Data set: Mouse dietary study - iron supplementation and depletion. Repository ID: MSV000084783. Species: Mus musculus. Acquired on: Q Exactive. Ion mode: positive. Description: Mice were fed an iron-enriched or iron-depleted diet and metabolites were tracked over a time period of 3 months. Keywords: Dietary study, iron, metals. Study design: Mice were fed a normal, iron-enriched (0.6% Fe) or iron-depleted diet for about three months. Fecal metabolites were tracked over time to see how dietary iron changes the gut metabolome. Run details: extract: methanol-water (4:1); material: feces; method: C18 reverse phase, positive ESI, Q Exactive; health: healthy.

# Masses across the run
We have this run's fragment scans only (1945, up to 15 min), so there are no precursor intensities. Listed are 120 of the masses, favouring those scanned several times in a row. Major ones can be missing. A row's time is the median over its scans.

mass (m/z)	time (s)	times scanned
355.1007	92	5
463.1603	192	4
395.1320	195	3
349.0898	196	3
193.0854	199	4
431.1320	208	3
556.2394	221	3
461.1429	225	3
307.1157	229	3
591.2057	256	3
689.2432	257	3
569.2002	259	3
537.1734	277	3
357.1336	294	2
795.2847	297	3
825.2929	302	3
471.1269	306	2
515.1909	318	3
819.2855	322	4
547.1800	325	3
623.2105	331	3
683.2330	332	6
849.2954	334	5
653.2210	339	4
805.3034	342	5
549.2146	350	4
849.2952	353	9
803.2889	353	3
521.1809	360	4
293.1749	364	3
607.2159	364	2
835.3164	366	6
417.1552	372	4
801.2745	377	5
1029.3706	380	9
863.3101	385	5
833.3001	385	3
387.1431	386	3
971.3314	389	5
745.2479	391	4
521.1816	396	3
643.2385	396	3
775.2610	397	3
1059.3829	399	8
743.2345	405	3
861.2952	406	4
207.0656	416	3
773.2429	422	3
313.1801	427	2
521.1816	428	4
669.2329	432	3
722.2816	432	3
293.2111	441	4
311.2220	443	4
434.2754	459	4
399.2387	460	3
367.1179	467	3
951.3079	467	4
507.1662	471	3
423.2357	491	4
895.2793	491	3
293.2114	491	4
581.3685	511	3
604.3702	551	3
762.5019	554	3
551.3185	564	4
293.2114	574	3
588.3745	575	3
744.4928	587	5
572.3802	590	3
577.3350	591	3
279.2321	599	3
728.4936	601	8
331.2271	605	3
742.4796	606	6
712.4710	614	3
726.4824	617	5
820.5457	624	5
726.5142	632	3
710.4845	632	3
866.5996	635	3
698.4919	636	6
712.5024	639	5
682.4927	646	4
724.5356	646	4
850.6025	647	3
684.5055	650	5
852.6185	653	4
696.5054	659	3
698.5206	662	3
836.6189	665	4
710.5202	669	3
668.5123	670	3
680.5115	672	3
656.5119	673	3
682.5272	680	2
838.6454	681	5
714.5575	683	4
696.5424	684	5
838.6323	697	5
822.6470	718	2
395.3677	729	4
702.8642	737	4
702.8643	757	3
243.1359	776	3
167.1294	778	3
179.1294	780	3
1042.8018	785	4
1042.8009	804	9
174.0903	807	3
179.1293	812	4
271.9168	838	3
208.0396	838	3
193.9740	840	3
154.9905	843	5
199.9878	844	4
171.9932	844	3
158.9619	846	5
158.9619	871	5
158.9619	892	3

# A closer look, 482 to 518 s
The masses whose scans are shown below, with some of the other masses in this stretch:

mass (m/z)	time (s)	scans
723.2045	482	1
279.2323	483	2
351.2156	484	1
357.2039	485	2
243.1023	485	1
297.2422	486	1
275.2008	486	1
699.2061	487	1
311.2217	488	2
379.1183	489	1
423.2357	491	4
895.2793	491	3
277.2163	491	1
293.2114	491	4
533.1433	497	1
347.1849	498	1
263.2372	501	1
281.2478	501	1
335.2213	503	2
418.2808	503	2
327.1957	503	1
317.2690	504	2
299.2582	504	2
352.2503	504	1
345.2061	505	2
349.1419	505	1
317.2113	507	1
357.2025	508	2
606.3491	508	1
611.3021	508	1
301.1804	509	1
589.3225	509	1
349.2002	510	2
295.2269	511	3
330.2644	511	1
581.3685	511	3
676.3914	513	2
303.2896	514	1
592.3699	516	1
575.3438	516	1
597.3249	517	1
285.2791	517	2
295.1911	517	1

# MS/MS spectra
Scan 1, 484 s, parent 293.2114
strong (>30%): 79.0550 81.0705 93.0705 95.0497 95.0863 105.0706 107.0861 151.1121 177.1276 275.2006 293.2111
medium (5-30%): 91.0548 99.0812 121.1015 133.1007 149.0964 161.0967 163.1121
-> The ion is C18H29O3+.
Peak formulas, by exact mass:
- m/z 79.0550 C6H7+
- m/z 81.0705 C6H9+
- m/z 91.0548 C7H7+
- m/z 93.0705 C7H9+
- m/z 95.0497 C6H7O+
- m/z 95.0863 C7H11+
- m/z 99.0812 C6H11O+
- m/z 105.0706 C8H9+
- m/z 107.0861 C8H11+
- m/z 121.1015 C9H13+
- m/z 133.1007 C10H13+
- m/z 149.0964 C10H13O+
- m/z 151.1121 C10H15O+
- m/z 161.0967 C11H13O+
- m/z 163.1121 C11H15O+
- m/z 177.1276 C12H17O+
- m/z 275.2006 C18H27O2+
- m/z 293.2111 C18H29O3+ precursor

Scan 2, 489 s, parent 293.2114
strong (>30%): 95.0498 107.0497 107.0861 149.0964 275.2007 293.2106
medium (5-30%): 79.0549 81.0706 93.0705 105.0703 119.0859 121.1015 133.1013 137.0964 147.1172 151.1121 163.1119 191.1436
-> The ion is C18H29O3+.
Peak formulas, by exact mass:
- m/z 79.0549 C6H7+
- m/z 81.0706 C6H9+
- m/z 93.0705 C7H9+
- m/z 95.0498 C6H7O+
- m/z 105.0703 C8H9+
- m/z 107.0497 C7H7O+
- m/z 107.0861 C8H11+
- m/z 119.0859 C9H11+
- m/z 121.1015 C9H13+
- m/z 133.1013 C10H13+
- m/z 137.0964 C9H13O+
- m/z 147.1172 C11H15+
- m/z 149.0964 C10H13O+
- m/z 151.1121 C10H15O+
- m/z 163.1119 C11H15O+
- m/z 191.1436 C13H19O+
- m/z 275.2007 C18H27O2+
- m/z 293.2106 C18H29O3+ precursor

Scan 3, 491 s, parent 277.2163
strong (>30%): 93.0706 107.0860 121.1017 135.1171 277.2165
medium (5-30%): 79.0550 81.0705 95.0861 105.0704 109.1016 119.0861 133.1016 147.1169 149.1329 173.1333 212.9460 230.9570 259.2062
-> The ion is C18H29O2+.
Peak formulas, by exact mass:
- m/z 79.0550 C6H7+
- m/z 81.0705 C6H9+
- m/z 93.0706 C7H9+
- m/z 95.0861 C7H11+
- m/z 105.0704 C8H9+
- m/z 107.0860 C8H11+
- m/z 109.1016 C8H13+
- m/z 119.0861 C9H11+
- m/z 121.1017 C9H13+
- m/z 133.1016 C10H13+
- m/z 135.1171 C10H15+
- m/z 147.1169 C11H15+
- m/z 149.1329 C11H17+
- m/z 173.1333 C13H17+
- m/z 259.2062 C18H27O+
- m/z 277.2165 C18H29O2+ precursor

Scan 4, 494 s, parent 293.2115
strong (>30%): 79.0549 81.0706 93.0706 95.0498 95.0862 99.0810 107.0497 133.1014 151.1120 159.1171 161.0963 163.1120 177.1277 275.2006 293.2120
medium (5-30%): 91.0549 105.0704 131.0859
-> The ion is C18H29O3+.
Peak formulas, by exact mass:
- m/z 79.0549 C6H7+
- m/z 81.0706 C6H9+
- m/z 91.0549 C7H7+
- m/z 93.0706 C7H9+
- m/z 95.0498 C6H7O+
- m/z 95.0862 C7H11+
- m/z 99.0810 C6H11O+
- m/z 105.0704 C8H9+
- m/z 107.0497 C7H7O+
- m/z 131.0859 C10H11+
- m/z 133.1014 C10H13+
- m/z 151.1120 C10H15O+
- m/z 159.1171 C12H15+
- m/z 161.0963 C11H13O+
- m/z 163.1120 C11H15O+
- m/z 177.1277 C12H17O+
- m/z 275.2006 C18H27O2+
- m/z 293.2120 C18H29O3+ precursor

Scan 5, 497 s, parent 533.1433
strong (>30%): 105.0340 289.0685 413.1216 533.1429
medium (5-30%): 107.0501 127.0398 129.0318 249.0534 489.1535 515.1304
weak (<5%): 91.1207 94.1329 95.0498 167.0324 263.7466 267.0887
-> Mass differences fit CO2 to 489.1535. Small ions: 127.0398 C6H7O3+. Candidate ion formulas, none certain: C27H26NaO10+, score 0.14.

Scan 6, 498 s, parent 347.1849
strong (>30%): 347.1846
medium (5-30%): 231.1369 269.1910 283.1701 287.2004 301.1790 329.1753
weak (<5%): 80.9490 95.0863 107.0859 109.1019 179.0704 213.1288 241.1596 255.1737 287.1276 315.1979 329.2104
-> Ion formula probably C20H27O5+.
Peak formulas, by exact mass:
- m/z 95.0863 C7H11+
- m/z 107.0859 C8H11+
- m/z 109.1019 C8H13+
- m/z 179.0704 C10H11O3+
- m/z 213.1288 C15H17O+
- m/z 241.1596 C17H21O+
- m/z 269.1910 C19H25O+
- m/z 283.1701 C19H23O2+
- m/z 329.1753 C20H25O4+
- m/z 347.1846 C20H27O5+ precursor

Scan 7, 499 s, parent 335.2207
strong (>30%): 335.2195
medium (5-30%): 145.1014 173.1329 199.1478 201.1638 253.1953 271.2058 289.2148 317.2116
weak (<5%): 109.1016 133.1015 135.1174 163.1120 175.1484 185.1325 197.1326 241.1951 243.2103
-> Level 3: C20H30O4 | [M+H]+ | C1C(O)C2(CCC3C(C)(C(=O)O)CCCC3(C)C2=O)CC1(C)C=C or isomer.
Peak formulas, by exact mass:
- m/z 109.1016 C8H13+
- m/z 133.1015 C10H13+
- m/z 135.1174 C10H15+
- m/z 145.1014 C11H13+
- m/z 163.1120 C11H15O+
- m/z 173.1329 C13H17+
- m/z 201.1638 C15H21+
- m/z 253.1953 C19H25+
- m/z 271.2058 C19H27O+
- m/z 317.2116 C20H29O3+
- m/z 335.2195 C20H31O4+ precursor

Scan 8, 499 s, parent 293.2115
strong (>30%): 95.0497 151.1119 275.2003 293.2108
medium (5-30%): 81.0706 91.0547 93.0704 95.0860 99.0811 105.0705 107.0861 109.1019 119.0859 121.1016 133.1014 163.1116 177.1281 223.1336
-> The ion is C18H29O3+.
Peak formulas, by exact mass:
- m/z 81.0706 C6H9+
- m/z 91.0547 C7H7+
- m/z 93.0704 C7H9+
- m/z 95.0497 C6H7O+
- m/z 95.0860 C7H11+
- m/z 99.0811 C6H11O+
- m/z 105.0705 C8H9+
- m/z 107.0861 C8H11+
- m/z 109.1019 C8H13+
- m/z 119.0859 C9H11+
- m/z 121.1016 C9H13+
- m/z 133.1014 C10H13+
- m/z 151.1119 C10H15O+
- m/z 163.1116 C11H15O+
- m/z 177.1281 C12H17O+
- m/z 223.1336 C13H19O3+
- m/z 293.2108 C18H29O3+ precursor

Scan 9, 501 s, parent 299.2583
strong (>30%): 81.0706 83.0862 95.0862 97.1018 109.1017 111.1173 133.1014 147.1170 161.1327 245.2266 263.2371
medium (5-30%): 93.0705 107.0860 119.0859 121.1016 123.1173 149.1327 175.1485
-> The ion is C18H35O3+.
Peak formulas, by exact mass:
- m/z 81.0706 C6H9+
- m/z 83.0862 C6H11+
- m/z 93.0705 C7H9+
- m/z 95.0862 C7H11+
- m/z 97.1018 C7H13+
- m/z 107.0860 C8H11+
- m/z 109.1017 C8H13+
- m/z 111.1173 C8H15+
- m/z 119.0859 C9H11+
- m/z 121.1016 C9H13+
- m/z 123.1173 C9H15+
- m/z 133.1014 C10H13+
- m/z 147.1170 C11H15+
- m/z 149.1327 C11H17+
- m/z 161.1327 C12H17+
- m/z 245.2266 C18H29+
- m/z 263.2371 C18H31O+

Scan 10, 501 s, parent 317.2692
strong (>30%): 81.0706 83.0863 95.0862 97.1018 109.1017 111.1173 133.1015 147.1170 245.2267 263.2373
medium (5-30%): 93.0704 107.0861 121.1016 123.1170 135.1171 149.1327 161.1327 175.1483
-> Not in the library, but it fragments like 8-hydroxy-8-(3-octyloxiran-2-yl)octanoic acid (CCCCCCCCC1OC1C(O)CCCCCCC(=O)O) offset by +2.0157 = +H2. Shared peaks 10, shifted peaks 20. Formula C18H36O4, [M+H]+. The link is tentative.
Peak formulas, by exact mass:
- m/z 81.0706 C6H9+
- m/z 83.0863 C6H11+
- m/z 93.0704 C7H9+
- m/z 95.0862 C7H11+
- m/z 97.1018 C7H13+
- m/z 107.0861 C8H11+
- m/z 109.1017 C8H13+
- m/z 111.1173 C8H15+
- m/z 121.1016 C9H13+
- m/z 123.1170 C9H15+
- m/z 133.1015 C10H13+
- m/z 135.1171 C10H15+
- m/z 147.1170 C11H15+
- m/z 149.1327 C11H17+
- m/z 161.1327 C12H17+
- m/z 245.2267 C18H29+
- m/z 263.2373 C18H31O+

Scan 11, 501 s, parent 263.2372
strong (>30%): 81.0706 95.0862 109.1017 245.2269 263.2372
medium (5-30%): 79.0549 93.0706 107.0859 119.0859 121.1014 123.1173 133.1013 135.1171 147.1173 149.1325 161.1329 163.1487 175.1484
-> The ion is C18H31O+. Class: Fatty Acyls.
Peak formulas, by exact mass:
- m/z 79.0549 C6H7+
- m/z 81.0706 C6H9+
- m/z 93.0706 C7H9+
- m/z 95.0862 C7H11+
- m/z 107.0859 C8H11+
- m/z 109.1017 C8H13+
- m/z 119.0859 C9H11+
- m/z 121.1014 C9H13+
- m/z 123.1173 C9H15+
- m/z 133.1013 C10H13+
- m/z 135.1171 C10H15+
- m/z 147.1173 C11H15+
- m/z 149.1325 C11H17+
- m/z 161.1329 C12H17+
- m/z 163.1487 C12H19+
- m/z 175.1484 C13H19+
- m/z 245.2269 C18H29+
- m/z 263.2372 C18H31O+ precursor

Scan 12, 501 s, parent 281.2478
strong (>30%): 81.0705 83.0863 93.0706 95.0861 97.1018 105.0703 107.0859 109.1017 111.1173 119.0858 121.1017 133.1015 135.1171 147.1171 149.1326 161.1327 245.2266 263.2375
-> Appears at about the same time as scan 10, and the two masses fit one molecule, C18H36O4, as [M+H]+ there and [M+H-2H2O]+ here. The ion is then C18H33O2+.
Peak formulas, by exact mass:
- m/z 81.0705 C6H9+
- m/z 83.0863 C6H11+
- m/z 93.0706 C7H9+
- m/z 95.0861 C7H11+
- m/z 97.1018 C7H13+
- m/z 105.0703 C8H9+
- m/z 107.0859 C8H11+
- m/z 109.1017 C8H13+
- m/z 111.1173 C8H15+
- m/z 119.0858 C9H11+
- m/z 121.1017 C9H13+
- m/z 133.1015 C10H13+
- m/z 135.1171 C10H15+
- m/z 147.1171 C11H15+
- m/z 149.1326 C11H17+
- m/z 245.2266 C18H29+
- m/z 263.2375 C18H31O+

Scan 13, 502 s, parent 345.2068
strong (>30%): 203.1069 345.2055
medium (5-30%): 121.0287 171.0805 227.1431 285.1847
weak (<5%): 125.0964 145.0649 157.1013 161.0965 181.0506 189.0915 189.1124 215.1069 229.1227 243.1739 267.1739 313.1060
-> The ion is C21H29O4+.
Peak formulas, by exact mass:
- m/z 121.0287 C7H5O2+
- m/z 171.0805 C12H11O+
- m/z 189.1124 C9H17O4+
- m/z 203.1069 C13H15O2+
- m/z 227.1431 C16H19O+
- m/z 345.2055 C21H29O4+ precursor

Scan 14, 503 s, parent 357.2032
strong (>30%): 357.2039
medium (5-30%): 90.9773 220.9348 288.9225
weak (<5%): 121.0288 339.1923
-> Comes out with scan 7, and together they fit one molecule, C20H30O4, as [M+H]+ there and [M+Na]+ here. The ion is then C20H30NaO4+.

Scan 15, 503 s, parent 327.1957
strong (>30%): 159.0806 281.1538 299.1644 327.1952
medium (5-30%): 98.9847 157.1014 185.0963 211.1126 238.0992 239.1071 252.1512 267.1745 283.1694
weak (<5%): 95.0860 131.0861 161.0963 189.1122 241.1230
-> The ion is C21H27O3+.
Peak formulas, by exact mass:
- m/z 157.1014 C12H13+
- m/z 159.0806 C11H11O+
- m/z 185.0963 C13H13O+
- m/z 211.1126 C15H15O+
- m/z 239.1071 C16H15O2+
- m/z 241.1230 C16H17O2+
- m/z 252.1512 C18H20O+•
- m/z 267.1745 C19H23O+
- m/z 281.1538 C19H21O2+
- m/z 283.1694 C19H23O2+
- m/z 299.1644 C19H23O3+
- m/z 327.1952 C21H27O3+ precursor

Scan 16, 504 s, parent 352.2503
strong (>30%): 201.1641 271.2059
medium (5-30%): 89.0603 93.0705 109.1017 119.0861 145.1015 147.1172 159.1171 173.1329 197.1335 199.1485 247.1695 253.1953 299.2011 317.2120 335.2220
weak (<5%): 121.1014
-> Ion C20H34NO4+, likely [M+NH4]+ of C20H30O4; structure open.
Peak formulas, by exact mass:
- m/z 93.0705 C7H9+
- m/z 109.1017 C8H13+
- m/z 119.0861 C9H11+
- m/z 121.1014 C9H13+
- m/z 145.1015 C11H13+
- m/z 147.1172 C11H15+
- m/z 159.1171 C12H15+
- m/z 173.1329 C13H17+
- m/z 201.1641 C15H21+
- m/z 247.1695 C16H23O2+
- m/z 253.1953 C19H25+
- m/z 271.2059 C19H27O+
- m/z 299.2011 C20H27O2+
- m/z 317.2120 C20H29O3+
- m/z 335.2220 C20H31O4+
Ranked candidates for C20H30O4 [M+NH4]+:
- CC12CCC3(C1)C(=O)CC1C(C)(C(=O)O)CCCC1(C)C3C(O)C2, p=0.06
- CC12CCOC1C1C(=O)CC3C(C)(C(=O)O)CCCC3(C)C1CC2, p=0.05
- not listed, p=0.89

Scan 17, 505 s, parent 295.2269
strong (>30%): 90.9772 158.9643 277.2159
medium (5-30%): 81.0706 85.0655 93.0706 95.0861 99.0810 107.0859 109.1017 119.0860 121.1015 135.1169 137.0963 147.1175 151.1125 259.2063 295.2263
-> Ion C18H31O3+, likely [M+H]+ of C18H30O3; structure open.
Peak formulas, by exact mass:
- m/z 81.0706 C6H9+
- m/z 85.0655 C5H9O+
- m/z 93.0706 C7H9+
- m/z 95.0861 C7H11+
- m/z 99.0810 C6H11O+
- m/z 107.0859 C8H11+
- m/z 109.1017 C8H13+
- m/z 119.0860 C9H11+
- m/z 121.1015 C9H13+
- m/z 135.1169 C10H15+
- m/z 137.0963 C9H13O+
- m/z 147.1175 C11H15+
- m/z 151.1125 C10H15O+
- m/z 259.2063 C18H27O+
- m/z 295.2263 C18H31O3+ precursor

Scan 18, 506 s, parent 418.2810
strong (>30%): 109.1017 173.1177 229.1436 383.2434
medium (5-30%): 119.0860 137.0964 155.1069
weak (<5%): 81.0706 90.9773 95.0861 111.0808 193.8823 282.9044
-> Ion formula probably C21H40NO7+.
Peak formulas, by exact mass:
- m/z 81.0706 C6H9+
- m/z 109.1017 C8H13+
- m/z 119.0860 C9H11+
- m/z 137.0964 C9H13O+
- m/z 155.1069 C9H15O2+
- m/z 173.1177 C9H17O3+
- m/z 229.1436 C12H21O4+
- m/z 383.2434 C21H35O6+

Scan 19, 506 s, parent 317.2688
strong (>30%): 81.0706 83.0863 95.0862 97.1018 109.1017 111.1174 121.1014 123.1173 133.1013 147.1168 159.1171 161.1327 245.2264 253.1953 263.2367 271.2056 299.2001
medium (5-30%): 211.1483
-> Ion C18H37O4+, likely [M+H]+ of C18H36O4; structure open.
Peak formulas, by exact mass:
- m/z 81.0706 C6H9+
- m/z 83.0863 C6H11+
- m/z 95.0862 C7H11+
- m/z 97.1018 C7H13+
- m/z 109.1017 C8H13+
- m/z 111.1174 C8H15+
- m/z 121.1014 C9H13+
- m/z 123.1173 C9H15+
- m/z 133.1013 C10H13+
- m/z 147.1168 C11H15+
- m/z 159.1171 C12H15+
- m/z 161.1327 C12H17+
- m/z 245.2264 C18H29+

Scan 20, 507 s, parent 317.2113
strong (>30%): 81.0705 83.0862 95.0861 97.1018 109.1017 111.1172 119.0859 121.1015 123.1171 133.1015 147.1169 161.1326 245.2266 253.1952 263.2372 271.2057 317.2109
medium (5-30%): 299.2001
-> The ion is C20H29O3+.
Peak formulas, by exact mass:
- m/z 81.0705 C6H9+
- m/z 83.0862 C6H11+
- m/z 95.0861 C7H11+
- m/z 97.1018 C7H13+
- m/z 109.1017 C8H13+
- m/z 111.1172 C8H15+
- m/z 119.0859 C9H11+
- m/z 121.1015 C9H13+
- m/z 123.1171 C9H15+
- m/z 133.1015 C10H13+
- m/z 147.1169 C11H15+
- m/z 161.1326 C12H17+
- m/z 245.2266 C18H29+
- m/z 253.1952 C19H25+
- m/z 271.2057 C19H27O+
- m/z 317.2109 C20H29O3+ precursor

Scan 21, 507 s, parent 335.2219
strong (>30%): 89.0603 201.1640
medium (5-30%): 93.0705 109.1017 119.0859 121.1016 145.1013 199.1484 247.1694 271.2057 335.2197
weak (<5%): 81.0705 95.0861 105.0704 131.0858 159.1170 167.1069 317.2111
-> The ion is C20H31O4+.
Peak formulas, by exact mass:
- m/z 81.0705 C6H9+
- m/z 93.0705 C7H9+
- m/z 95.0861 C7H11+
- m/z 105.0704 C8H9+
- m/z 109.1017 C8H13+
- m/z 119.0859 C9H11+
- m/z 121.1016 C9H13+
- m/z 145.1013 C11H13+
- m/z 159.1170 C12H15+
- m/z 167.1069 C10H15O2+
- m/z 199.1484 C15H19+
- m/z 201.1640 C15H21+
- m/z 247.1694 C16H23O2+
- m/z 271.2057 C19H27O+
- m/z 335.2197 C20H31O4+ precursor

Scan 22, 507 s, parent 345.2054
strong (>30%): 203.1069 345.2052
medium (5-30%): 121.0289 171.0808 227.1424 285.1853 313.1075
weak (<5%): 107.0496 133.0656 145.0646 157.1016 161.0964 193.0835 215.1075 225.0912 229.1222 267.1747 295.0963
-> Ion C21H29O4+, likely [M+H]+ of C21H28O4; structure open.
Peak formulas, by exact mass:
- m/z 121.0289 C7H5O2+
- m/z 171.0808 C12H11O+
- m/z 203.1069 C13H15O2+
- m/z 285.1853 C19H25O2+
- m/z 345.2052 C21H29O4+ precursor
Ranked candidates for C21H28O4 [M+H]+:
- Methyl 15-hydroxy-7-oxodehydroabietate, COC(=O)C1(C)CCCC2(C)c3ccc(C(C)(C)O)cc3C(=O)CC12, p=0.38
- COC(=O)C1(C)CCCC2(C)c3cc(OC)c(C(C)=O)cc3CCC12, p=0.27
- COC(=O)C1(C)CCCC2(C)c3cc(O)c(C(C)C)cc3C(=O)CC12, p=0.05
- not listed, p=0.30

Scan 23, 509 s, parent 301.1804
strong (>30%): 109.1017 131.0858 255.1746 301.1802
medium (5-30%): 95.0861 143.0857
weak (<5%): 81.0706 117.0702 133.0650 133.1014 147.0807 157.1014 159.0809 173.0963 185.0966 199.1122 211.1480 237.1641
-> Ion C19H25O3+, likely [M+H]+ of C19H24O3; structure open.
Peak formulas, by exact mass:
- m/z 95.0861 C7H11+
- m/z 109.1017 C8H13+
- m/z 117.0702 C9H9+
- m/z 131.0858 C10H11+
- m/z 133.0650 C9H9O+
- m/z 133.1014 C10H13+
- m/z 143.0857 C11H11+
- m/z 147.0807 C10H11O+
- m/z 159.0809 C11H11O+
- m/z 173.0963 C12H13O+
- m/z 185.0966 C13H13O+
- m/z 211.1480 C16H19+
- m/z 237.1641 C18H21+
- m/z 255.1746 C18H23O+
- m/z 301.1802 C19H25O3+ precursor
Ranked candidates for C19H24O3 [M+H]+:
- Angustanoic acid G, CC(=O)c1ccc2c(c1)CCC1C(C)(C(=O)O)CCCC21C, p=0.49
- not listed, p=0.51

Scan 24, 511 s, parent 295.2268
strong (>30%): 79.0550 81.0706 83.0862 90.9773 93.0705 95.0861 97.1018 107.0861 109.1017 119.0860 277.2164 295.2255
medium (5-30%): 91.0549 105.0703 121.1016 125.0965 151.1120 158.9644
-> The ion is C18H31O3+.
Peak formulas, by exact mass:
- m/z 79.0550 C6H7+
- m/z 81.0706 C6H9+
- m/z 83.0862 C6H11+
- m/z 91.0549 C7H7+
- m/z 93.0705 C7H9+
- m/z 95.0861 C7H11+
- m/z 97.1018 C7H13+
- m/z 105.0703 C8H9+
- m/z 107.0861 C8H11+
- m/z 109.1017 C8H13+
- m/z 119.0860 C9H11+
- m/z 121.1016 C9H13+
- m/z 125.0965 C8H13O+
- m/z 151.1120 C10H15O+
- m/z 277.2164 C18H29O2+
- m/z 295.2255 C18H31O3+ precursor

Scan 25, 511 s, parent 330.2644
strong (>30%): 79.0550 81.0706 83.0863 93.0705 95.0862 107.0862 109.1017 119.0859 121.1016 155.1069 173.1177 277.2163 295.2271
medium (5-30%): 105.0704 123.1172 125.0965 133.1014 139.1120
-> The ion is C18H36NO4+.
Peak formulas, by exact mass:
- m/z 79.0550 C6H7+
- m/z 81.0706 C6H9+
- m/z 83.0863 C6H11+
- m/z 93.0705 C7H9+
- m/z 95.0862 C7H11+
- m/z 105.0704 C8H9+
- m/z 107.0862 C8H11+
- m/z 109.1017 C8H13+
- m/z 119.0859 C9H11+
- m/z 121.1016 C9H13+
- m/z 123.1172 C9H15+
- m/z 125.0965 C8H13O+
- m/z 133.1014 C10H13+
- m/z 139.1120 C9H15O+
- m/z 155.1069 C9H15O2+
- m/z 173.1177 C9H17O3+
- m/z 277.2163 C18H29O2+
- m/z 295.2271 C18H31O3+

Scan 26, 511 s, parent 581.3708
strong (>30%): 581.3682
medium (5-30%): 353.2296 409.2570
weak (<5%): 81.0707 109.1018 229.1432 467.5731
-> Small ions: 109.1018 C8H13+, 81.0707 C6H9+.

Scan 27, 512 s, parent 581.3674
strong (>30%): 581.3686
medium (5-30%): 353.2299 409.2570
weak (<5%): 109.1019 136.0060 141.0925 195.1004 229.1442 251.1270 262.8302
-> Small ions: 109.1019 C8H13+. Candidate ion formulas, none certain: C30H54NaO9+, score 0.11.

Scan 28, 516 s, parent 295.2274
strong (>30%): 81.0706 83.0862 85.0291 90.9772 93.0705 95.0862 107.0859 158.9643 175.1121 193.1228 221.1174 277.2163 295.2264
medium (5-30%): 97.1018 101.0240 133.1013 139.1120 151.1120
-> The ion is C18H31O3+. A better scan would help confirm this.
Peak formulas, by exact mass:
- m/z 81.0706 C6H9+
- m/z 83.0862 C6H11+
- m/z 85.0291 C4H5O2+
- m/z 93.0705 C7H9+
- m/z 95.0862 C7H11+
- m/z 97.1018 C7H13+
- m/z 101.0240 C4H5O3+
- m/z 107.0859 C8H11+
- m/z 133.1013 C10H13+
- m/z 139.1120 C9H15O+
- m/z 151.1120 C10H15O+
- m/z 193.1228 C12H17O2+
- m/z 277.2163 C18H29O2+
- m/z 295.2264 C18H31O3+ precursor

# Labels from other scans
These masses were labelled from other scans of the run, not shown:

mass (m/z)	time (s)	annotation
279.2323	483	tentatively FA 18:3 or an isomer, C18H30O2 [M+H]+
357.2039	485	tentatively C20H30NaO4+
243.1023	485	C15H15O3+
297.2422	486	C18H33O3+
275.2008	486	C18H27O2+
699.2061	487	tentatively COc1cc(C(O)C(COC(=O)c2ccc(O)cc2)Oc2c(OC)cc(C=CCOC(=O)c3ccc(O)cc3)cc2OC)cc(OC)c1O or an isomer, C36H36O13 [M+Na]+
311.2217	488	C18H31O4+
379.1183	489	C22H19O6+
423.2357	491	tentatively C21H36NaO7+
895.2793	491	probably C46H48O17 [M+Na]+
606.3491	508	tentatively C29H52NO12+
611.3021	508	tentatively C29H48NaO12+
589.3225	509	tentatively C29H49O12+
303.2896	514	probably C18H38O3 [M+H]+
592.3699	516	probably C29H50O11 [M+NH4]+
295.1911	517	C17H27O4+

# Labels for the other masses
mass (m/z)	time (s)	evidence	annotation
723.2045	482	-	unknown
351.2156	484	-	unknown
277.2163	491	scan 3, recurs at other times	C18H29O2+ (perhaps background, or a peak's tail)
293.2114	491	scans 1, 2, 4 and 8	C18H29O3+
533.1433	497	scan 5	unknown
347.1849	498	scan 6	tentatively C20H27O5+
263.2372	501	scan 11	C18H31O+
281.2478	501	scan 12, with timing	probably [M+H-2H2O]+ of the molecule that gives 317.2690 (C18H36O4)
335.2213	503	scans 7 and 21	tentatively C=CC1(C)CC(O)C2(CCC3C(C)(C(=O)O)CCCC3(C)C2=O)C1 or an isomer, C20H30O4 [M+H]+
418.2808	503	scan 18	tentatively C21H40NO7+
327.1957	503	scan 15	C21H27O3+
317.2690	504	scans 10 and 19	probably C18H36O4 [M+H]+
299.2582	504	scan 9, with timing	probably [M+H-H2O]+ of the molecule that gives 317.2690 (C18H36O4)
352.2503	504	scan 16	probably C20H30O4 [M+NH4]+
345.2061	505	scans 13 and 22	probably C21H28O4 [M+H]+
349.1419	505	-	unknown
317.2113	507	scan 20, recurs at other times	C20H29O3+ (perhaps background, or a peak's tail)
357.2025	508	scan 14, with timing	probably [M+Na]+ of the molecule that gives 335.2213 (C20H30O4)
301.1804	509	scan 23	probably C19H24O3 [M+H]+
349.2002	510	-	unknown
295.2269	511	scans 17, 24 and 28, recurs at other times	probably C18H30O3 [M+H]+ (perhaps background, or a peak's tail)
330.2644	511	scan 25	C18H36NO4+
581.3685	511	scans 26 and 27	unknown
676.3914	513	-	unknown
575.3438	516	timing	probably [M+H]+ of the molecule that gives 592.3699 (C29H50O11)
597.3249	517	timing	probably [M+Na]+ of the molecule that gives 592.3699 (C29H50O11)
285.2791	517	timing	probably [M+H-H2O]+ of the molecule that gives 303.2896 (C18H38O3)

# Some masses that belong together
- At 503 s, 2 masses probably come from one molecule, tentatively C=CC1(C)CC(O)C2(CCC3C(C)(C(=O)O)CCCC3(C)C2=O)C1 or an isomer (C20H30O4): 335.2213 [M+H]+ and 357.2025 [M+Na]+.
- At 504 s, 3 masses probably come from one molecule, C18H36O4: 317.2690 [M+H]+, 299.2582 [M+H-H2O]+ and 281.2478 [M+H-2H2O]+.
- At 514 s, 2 masses probably come from one molecule, C18H38O3: 303.2896 [M+H]+ and 285.2791 [M+H-H2O]+.
- At 516 s, 3 masses probably come from one molecule, C29H50O11: 592.3699 [M+NH4]+, 575.3438 [M+H]+ and 597.3249 [M+Na]+.